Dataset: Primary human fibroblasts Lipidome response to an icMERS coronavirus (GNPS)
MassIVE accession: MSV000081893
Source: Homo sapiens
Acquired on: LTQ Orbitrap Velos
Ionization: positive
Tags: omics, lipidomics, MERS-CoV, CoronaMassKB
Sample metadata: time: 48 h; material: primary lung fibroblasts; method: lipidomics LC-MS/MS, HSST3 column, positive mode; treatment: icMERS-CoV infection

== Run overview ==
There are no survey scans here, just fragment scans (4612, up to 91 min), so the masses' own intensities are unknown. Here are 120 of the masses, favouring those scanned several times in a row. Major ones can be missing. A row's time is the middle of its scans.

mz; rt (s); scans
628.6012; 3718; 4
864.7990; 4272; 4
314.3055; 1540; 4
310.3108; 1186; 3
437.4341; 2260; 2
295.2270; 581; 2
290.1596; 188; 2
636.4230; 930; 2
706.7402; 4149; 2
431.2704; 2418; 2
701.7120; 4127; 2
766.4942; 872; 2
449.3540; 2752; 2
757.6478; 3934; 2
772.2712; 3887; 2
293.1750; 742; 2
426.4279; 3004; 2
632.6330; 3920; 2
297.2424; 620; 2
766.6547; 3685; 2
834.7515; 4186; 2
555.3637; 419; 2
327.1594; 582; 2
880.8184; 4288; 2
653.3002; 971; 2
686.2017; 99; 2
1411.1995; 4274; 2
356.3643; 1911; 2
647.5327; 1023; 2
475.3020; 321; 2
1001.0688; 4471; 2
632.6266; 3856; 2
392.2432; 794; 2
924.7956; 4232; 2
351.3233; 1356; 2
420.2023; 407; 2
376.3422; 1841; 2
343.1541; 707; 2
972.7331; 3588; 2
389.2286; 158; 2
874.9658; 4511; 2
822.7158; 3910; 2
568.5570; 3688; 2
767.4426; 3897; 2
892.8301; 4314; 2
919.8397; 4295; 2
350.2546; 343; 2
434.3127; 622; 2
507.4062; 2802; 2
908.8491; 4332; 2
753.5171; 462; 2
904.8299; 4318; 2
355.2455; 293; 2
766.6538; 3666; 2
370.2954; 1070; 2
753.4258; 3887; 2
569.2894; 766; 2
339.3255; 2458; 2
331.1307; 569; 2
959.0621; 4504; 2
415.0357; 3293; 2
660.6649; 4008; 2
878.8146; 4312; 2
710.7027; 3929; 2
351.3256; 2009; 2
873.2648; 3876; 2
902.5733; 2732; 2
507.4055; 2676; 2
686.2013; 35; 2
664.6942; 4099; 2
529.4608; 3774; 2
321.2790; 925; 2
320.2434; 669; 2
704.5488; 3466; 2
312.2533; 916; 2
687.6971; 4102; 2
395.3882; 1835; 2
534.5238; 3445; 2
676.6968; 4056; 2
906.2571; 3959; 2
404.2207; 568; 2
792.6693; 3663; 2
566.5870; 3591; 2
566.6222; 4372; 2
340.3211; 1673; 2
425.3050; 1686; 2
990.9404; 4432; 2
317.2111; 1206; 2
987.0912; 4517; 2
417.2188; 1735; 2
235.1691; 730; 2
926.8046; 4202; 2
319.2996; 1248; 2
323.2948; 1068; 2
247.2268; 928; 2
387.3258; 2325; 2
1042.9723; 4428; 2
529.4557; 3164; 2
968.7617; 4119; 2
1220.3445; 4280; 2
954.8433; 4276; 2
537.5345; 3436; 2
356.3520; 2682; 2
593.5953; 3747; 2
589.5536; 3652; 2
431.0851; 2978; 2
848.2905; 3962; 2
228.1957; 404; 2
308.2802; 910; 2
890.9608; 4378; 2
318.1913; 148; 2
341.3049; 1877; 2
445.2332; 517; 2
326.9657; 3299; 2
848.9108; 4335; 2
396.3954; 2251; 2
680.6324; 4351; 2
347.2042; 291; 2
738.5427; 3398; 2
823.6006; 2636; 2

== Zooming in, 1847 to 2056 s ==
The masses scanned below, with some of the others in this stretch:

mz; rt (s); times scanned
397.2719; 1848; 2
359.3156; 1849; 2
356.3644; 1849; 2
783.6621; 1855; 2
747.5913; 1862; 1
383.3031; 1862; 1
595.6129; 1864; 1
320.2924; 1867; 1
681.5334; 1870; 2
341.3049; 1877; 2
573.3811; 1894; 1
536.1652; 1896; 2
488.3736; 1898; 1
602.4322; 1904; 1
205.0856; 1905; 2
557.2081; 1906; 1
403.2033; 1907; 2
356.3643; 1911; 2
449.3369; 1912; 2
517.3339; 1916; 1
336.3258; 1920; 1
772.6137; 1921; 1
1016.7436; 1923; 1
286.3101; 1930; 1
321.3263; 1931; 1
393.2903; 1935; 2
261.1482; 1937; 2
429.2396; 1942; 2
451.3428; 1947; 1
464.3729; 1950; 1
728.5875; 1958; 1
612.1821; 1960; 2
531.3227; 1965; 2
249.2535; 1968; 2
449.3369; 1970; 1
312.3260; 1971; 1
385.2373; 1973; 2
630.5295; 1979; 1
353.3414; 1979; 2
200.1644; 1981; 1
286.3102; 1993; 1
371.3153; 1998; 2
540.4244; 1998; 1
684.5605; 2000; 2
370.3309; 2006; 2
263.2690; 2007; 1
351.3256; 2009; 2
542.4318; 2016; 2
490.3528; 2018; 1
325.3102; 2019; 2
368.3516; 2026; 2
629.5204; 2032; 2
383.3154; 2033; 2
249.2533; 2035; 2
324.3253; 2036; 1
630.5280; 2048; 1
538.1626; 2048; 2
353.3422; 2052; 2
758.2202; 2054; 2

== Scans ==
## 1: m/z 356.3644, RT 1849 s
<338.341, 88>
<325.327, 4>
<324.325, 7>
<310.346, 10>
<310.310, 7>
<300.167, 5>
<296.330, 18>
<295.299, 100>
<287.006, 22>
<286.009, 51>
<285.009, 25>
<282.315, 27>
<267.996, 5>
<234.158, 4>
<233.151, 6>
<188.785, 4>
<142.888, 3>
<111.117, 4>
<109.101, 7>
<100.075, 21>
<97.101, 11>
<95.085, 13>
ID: Small ions: 109.101 C8H13+, 97.101 C7H13+, 95.085 C7H11+.

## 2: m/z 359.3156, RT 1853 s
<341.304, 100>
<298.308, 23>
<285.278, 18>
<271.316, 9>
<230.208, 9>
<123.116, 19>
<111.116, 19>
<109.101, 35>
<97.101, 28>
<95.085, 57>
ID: Likely the lipid MG 18:0 (C21H42O4, [M+H]+). (p = 0.75).
Annotated peaks:
- m/z 341.304 C21H41O3+ loss of H2O
- m/z 285.278 C18H37O2+ loss of C3H6O2
- m/z 123.116 C9H15+
- m/z 111.116 C8H15+
- m/z 109.101 C8H13+
- m/z 97.101 C7H13+
- m/z 95.085 C7H11+

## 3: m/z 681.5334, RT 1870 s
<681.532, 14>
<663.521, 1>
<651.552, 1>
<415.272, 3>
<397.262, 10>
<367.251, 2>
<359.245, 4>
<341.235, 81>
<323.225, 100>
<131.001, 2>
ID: Tentative formulas, best first: C37H79O6P2+ 0.58; C39H74N2O5P+ 0.13. Top candidate: [M+H]+ of C37H78O6P2. Assuming C37H79O6P2+: fragments: 397.262 C19H43O4P2+, 359.245 C16H41O4P2+, 341.235 C16H39O3P2+.

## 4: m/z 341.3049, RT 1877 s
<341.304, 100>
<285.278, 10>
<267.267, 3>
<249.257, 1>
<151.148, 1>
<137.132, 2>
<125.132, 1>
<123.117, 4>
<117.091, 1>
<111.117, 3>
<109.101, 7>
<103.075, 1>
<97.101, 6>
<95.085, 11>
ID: Likely the lipid MG 18:0 (C21H42O4, [M+H-H2O]+). (p = 0.83).
Annotated peaks:
- m/z 341.304 precursor
- m/z 285.278 C18H37O2+ loss of C3H4O
- m/z 267.267 C18H35O+ loss of C3H6O2
- m/z 249.257 C18H33+ loss of C3H8O3
- m/z 151.148 C11H19+
- m/z 137.132 C10H17+
- m/z 125.132 C9H17+
- m/z 123.117 C9H15+
- m/z 117.091 C6H13O2+
- m/z 111.117 C8H15+
- m/z 109.101 C8H13+
- m/z 103.075 C5H11O2+
- m/z 97.101 C7H13+
- m/z 95.085 C7H11+

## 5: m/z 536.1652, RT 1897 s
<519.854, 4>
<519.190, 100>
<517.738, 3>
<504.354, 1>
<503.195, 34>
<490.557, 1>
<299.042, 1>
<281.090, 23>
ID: Likely siloxane background ion. A better scan would help confirm this. (p = 0.93)

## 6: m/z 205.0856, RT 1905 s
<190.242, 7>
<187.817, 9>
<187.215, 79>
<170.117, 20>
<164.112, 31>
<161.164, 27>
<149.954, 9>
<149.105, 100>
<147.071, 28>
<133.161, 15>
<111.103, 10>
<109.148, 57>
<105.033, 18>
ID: The ion is C12H13O3+. A better scan would help confirm this. Some main peaks are unassigned, so the spectrum may be mixed.

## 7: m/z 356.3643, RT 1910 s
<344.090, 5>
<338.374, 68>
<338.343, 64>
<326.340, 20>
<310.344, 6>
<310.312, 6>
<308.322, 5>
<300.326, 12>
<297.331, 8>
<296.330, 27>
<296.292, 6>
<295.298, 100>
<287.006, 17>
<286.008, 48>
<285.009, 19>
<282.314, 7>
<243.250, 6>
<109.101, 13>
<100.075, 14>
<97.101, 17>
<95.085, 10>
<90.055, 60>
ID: Small ions: 109.101 C8H13+, 97.101 C7H13+, 95.085 C7H11+, 90.055 C3H8NO2+.

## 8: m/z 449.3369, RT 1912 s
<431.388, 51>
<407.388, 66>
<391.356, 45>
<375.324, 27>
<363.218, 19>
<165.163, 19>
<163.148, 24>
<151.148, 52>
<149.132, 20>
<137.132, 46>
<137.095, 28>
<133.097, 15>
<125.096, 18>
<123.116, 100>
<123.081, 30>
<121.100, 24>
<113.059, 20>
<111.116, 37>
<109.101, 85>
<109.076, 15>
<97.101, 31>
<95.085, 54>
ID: Small ions: 165.163 C12H21+, 163.148 C12H19+, 151.148 C11H19+, 149.132 C11H17+, 137.132 C10H17+, 123.116 C9H15+, 111.116 C8H15+, 109.101 C8H13+, 109.076 C6H9N2+, 97.101 C7H13+, 95.085 C7H11+.

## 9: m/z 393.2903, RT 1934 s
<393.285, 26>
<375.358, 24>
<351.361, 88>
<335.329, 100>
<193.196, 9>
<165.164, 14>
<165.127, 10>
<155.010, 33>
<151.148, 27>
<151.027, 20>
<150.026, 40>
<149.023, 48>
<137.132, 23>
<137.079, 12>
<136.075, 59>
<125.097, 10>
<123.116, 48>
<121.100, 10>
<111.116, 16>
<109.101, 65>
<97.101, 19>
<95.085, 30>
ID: Small ions: 165.164 C12H21+, 151.148 C11H19+, 137.132 C10H17+, 125.097 C8H13O+, 123.116 C9H15+, 111.116 C8H15+, 109.101 C8H13+, 97.101 C7H13+, 95.085 C7H11+.

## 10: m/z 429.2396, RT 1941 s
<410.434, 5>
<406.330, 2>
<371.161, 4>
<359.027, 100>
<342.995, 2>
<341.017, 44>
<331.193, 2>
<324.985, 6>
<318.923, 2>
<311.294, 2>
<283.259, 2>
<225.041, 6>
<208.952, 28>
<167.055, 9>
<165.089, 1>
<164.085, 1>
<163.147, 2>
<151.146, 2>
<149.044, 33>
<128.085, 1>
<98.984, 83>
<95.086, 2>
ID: Likely siloxane background ion. (p = 0.95)

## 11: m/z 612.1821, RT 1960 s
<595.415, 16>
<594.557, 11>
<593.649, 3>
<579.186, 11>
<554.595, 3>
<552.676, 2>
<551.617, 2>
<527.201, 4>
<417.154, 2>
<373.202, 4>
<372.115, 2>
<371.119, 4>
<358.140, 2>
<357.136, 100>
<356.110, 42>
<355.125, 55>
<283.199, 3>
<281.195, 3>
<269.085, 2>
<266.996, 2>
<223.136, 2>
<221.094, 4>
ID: Tentative formulas, best first: C27H35NO13P+ 0.08.

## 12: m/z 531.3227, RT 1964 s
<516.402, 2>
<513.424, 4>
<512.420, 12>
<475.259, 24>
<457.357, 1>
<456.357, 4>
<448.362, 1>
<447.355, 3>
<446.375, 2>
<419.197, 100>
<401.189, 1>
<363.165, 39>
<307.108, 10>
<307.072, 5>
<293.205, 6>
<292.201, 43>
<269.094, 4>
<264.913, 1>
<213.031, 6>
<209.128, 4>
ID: Best ion formula, uncertain: C31H48O5P+. (p = 0.62).
Annotated peaks:
- m/z 475.259 C27H40O5P+ loss of C4H8
- m/z 419.197 C23H32O5P+
- m/z 307.108 C16H20O4P+
- m/z 307.072 C15H16O5P+
- m/z 213.031 C9H10O4P+

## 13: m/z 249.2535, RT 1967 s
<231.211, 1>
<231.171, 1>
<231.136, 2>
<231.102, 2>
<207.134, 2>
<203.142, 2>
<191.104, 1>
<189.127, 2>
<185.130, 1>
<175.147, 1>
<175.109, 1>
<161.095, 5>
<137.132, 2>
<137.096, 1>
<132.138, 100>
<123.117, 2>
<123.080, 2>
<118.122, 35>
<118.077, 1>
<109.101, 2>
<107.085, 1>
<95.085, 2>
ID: Small ions: 132.138 C7H18NO+, 118.122 C6H16NO+.

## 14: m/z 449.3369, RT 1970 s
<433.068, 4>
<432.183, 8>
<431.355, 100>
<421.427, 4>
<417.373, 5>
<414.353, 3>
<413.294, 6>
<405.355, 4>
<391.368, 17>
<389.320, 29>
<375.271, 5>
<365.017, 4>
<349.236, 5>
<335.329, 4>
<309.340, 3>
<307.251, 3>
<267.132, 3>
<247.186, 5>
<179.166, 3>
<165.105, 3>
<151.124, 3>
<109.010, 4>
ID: Best ion formula, uncertain: C26H45N2O4+. Some main peaks are unassigned, so the spectrum may be mixed.

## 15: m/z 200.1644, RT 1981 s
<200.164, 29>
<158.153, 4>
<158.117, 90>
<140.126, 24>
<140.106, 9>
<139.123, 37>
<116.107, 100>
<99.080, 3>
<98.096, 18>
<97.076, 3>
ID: Likely formula C11H21NO2 ([M+H]+, ion C11H22NO2+). (p = 0.74).
Annotated peaks:
- m/z 200.164 precursor
- m/z 158.117 C8H16NO2+ loss of C3H6
- m/z 140.106 C8H14NO+ loss of C3H8O
- m/z 116.107 C6H14NO+ loss of C5H8O
- m/z 98.096 C6H12N+

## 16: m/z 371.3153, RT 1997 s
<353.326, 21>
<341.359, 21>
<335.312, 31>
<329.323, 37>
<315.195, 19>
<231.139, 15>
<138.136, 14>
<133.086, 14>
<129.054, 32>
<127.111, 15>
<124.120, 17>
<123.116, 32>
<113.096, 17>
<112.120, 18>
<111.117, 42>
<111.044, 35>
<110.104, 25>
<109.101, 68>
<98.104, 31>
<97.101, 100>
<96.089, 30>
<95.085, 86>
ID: Likely formula C22H42O4 ([M+H]+, ion C22H43O4+). (p = 0.89). Likely class: Fatty Acyls. A better scan would help confirm this.
Annotated peaks:
- m/z 129.054 C6H9O3+
- m/z 127.111 C8H15O+
- m/z 123.116 C9H15+
- m/z 113.096 C7H13O+
- m/z 111.117 C8H15+
- m/z 111.044 C6H7O2+
- m/z 109.101 C8H13+
- m/z 97.101 C7H13+
- m/z 95.085 C7H11+
Ranked candidates for C22H42O4 [M+H]+:
- Di(2-ethylhexyl) adipate, CCCCC(CC)COC(=O)CCCCC(=O)OCC(CC)CCCC, p=13%
- 6-hexadecoxy-6-oxohexanoic acid, CCCCCCCCCCCCCCCCOC(=O)CCCCC(=O)O, p=9%
- 6-(2-hexyldecoxy)-6-oxohexanoic acid, CCCCCCCCC(CCCCCC)COC(=O)CCCCC(=O)O, p=4%
- Dioctyl adipate, CCCCCCCCOC(=O)CCCCC(=O)OCCCCCCCC, p=3%
- none of these, p=71%

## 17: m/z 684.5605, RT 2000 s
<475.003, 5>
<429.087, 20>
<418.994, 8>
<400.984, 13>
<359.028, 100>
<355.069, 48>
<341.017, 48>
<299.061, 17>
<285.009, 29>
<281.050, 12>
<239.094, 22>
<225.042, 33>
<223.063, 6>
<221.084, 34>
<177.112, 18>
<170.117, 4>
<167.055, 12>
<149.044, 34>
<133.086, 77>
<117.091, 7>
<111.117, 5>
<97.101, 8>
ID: Small ions: 111.117 C8H15+, 97.101 C7H13+.

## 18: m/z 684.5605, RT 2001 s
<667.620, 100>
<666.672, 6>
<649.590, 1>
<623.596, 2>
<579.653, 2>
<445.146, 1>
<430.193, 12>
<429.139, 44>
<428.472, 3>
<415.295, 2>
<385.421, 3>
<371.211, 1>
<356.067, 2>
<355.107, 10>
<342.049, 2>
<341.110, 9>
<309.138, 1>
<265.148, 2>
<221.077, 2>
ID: Likely siloxane background ion. A better scan would help confirm this. (p = 0.93)

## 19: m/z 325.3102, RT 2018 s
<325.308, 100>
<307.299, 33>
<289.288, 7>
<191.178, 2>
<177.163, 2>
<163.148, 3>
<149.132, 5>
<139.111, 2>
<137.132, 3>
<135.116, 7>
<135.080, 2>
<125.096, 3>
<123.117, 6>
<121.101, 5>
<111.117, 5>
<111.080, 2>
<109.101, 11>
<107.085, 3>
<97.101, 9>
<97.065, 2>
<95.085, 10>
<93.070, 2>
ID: Likely formula C21H40O2 ([M+H]+, ion C21H41O2+). (p = 0.94). Likely class: Fatty Acyls.
Annotated peaks:
- m/z 325.308 precursor
- m/z 307.299 C21H39O+ loss of H2O
- m/z 289.288 C21H37+ loss of 2 H2O
- m/z 177.163 C13H21+
- m/z 163.148 C12H19+
- m/z 149.132 C11H17+
- m/z 139.111 C9H15O+
- m/z 137.132 C10H17+
- m/z 135.116 C10H15+
- m/z 125.096 C8H13O+
- m/z 123.117 C9H15+
- m/z 121.101 C9H13+
- m/z 111.117 C8H15+
- m/z 111.080 C7H11O+
- m/z 109.101 C8H13+
- m/z 107.085 C8H11+
- m/z 97.101 C7H13+
- m/z 97.065 C6H9O+
- m/z 95.085 C7H11+
- m/z 93.070 C7H9+

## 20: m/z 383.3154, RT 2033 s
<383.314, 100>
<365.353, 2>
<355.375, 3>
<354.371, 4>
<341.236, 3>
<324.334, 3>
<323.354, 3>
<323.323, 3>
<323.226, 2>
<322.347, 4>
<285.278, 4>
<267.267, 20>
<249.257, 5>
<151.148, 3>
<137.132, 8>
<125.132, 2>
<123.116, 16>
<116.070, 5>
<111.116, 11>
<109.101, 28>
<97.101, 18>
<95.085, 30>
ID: Best ion formula, uncertain: C23H43O4+. (p = 0.56).
Annotated peaks:
- m/z 383.314 precursor
- m/z 285.278 C18H37O2+ loss of C5H6O2
- m/z 267.267 C18H35O+
- m/z 249.257 C18H33+
- m/z 151.148 C11H19+
- m/z 137.132 C10H17+
- m/z 125.132 C9H17+
- m/z 123.116 C9H15+
- m/z 111.116 C8H15+
- m/z 109.101 C8H13+
- m/z 97.101 C7H13+
- m/z 95.085 C7H11+

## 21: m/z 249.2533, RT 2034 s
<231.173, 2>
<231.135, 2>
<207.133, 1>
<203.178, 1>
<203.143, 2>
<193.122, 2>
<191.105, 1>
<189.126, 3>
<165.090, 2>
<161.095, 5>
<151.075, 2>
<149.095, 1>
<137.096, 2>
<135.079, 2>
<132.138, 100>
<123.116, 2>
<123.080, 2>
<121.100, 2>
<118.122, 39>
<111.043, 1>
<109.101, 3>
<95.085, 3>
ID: Small ions: 132.138 C7H18NO+, 118.122 C6H16NO+.

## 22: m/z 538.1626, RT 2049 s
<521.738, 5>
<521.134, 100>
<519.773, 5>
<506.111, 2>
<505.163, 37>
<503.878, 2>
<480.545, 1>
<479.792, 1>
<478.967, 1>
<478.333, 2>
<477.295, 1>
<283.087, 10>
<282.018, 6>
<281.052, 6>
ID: Neutral losses: NH3 to 521.134. Tentative formulas, best first: C27H28N3O7S+ 0.16.

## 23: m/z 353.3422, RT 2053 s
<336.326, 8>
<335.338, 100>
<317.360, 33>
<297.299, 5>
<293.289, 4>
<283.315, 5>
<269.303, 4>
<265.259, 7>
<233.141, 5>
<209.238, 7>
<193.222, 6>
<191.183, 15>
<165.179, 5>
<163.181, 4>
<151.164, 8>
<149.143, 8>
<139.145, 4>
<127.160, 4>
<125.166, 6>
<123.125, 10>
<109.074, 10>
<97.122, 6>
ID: The ion is C23H45O2+. A better scan would help confirm this. Some main peaks are unassigned, so the spectrum may be mixed.

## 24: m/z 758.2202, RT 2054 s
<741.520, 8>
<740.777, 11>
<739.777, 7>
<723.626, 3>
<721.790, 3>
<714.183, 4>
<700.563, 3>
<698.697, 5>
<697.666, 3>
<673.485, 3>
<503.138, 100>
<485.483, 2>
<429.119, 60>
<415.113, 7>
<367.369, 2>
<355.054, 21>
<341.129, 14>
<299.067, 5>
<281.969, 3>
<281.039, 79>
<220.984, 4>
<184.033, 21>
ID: Likely siloxane background ion. A better scan would help confirm this. (p = 0.93)

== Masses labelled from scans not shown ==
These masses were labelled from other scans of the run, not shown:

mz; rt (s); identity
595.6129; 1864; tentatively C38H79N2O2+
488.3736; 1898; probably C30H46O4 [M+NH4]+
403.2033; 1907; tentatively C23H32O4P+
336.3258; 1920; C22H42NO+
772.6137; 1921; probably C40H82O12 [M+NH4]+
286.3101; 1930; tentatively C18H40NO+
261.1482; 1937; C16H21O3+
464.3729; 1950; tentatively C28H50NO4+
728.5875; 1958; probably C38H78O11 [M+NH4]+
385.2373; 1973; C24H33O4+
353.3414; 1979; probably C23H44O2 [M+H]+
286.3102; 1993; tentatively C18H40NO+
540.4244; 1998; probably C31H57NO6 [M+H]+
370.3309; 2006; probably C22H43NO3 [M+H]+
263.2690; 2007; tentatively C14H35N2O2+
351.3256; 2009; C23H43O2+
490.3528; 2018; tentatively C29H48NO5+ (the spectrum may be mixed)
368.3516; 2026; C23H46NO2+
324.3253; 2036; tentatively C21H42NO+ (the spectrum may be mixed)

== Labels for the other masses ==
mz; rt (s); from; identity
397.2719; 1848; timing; probably [M+K]+ of the molecule that gives 359.3156 (likely MG 18:0)
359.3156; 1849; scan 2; likely MG 18:0, C21H42O4 [M+H]+
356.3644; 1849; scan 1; no label
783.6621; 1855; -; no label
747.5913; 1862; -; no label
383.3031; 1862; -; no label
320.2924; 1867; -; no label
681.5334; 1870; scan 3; no label
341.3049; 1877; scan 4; likely MG 18:0, C21H42O4 [M+H-H2O]+
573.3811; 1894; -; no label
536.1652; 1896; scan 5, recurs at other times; probably a siloxane background ion (perhaps background, or a peak's tail)
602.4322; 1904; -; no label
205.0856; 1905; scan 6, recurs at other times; probably C12H13O3+ (the spectrum may be mixed) (perhaps background, or a peak's tail)
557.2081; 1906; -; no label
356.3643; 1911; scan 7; no label
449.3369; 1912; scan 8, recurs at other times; no label (perhaps background, or a peak's tail)
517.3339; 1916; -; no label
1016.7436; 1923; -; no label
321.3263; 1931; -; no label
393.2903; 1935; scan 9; no label
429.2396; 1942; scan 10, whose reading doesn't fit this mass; no label
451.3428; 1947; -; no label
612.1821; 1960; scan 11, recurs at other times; no label (perhaps background, or a peak's tail)
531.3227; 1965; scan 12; tentatively C31H48O5P+
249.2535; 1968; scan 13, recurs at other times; no label (perhaps background, or a peak's tail)
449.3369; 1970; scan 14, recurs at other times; tentatively C26H45N2O4+ (the spectrum may be mixed) (perhaps background, or a peak's tail)
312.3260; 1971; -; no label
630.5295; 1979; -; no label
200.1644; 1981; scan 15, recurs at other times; probably C11H21NO2 [M+H]+ (perhaps background, or a peak's tail)
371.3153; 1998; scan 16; probably C22H42O4 [M+H]+
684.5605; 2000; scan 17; no label
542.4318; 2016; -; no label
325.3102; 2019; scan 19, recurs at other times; probably C21H40O2 [M+H]+ (perhaps background, or a peak's tail)
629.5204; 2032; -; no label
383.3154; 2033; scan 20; tentatively C23H43O4+
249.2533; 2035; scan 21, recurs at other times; no label (perhaps background, or a peak's tail)
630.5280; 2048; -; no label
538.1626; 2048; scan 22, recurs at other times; no label (perhaps background, or a peak's tail)
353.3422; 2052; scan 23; probably C23H45O2+ (the spectrum may be mixed)
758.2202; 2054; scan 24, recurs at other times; probably a siloxane background ion (perhaps background, or a peak's tail)

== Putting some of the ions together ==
- At 1849 s, 2 masses probably come from one molecule, likely MG 18:0 (C21H42O4): 359.3156 [M+H]+ and 397.2719 [M+K]+.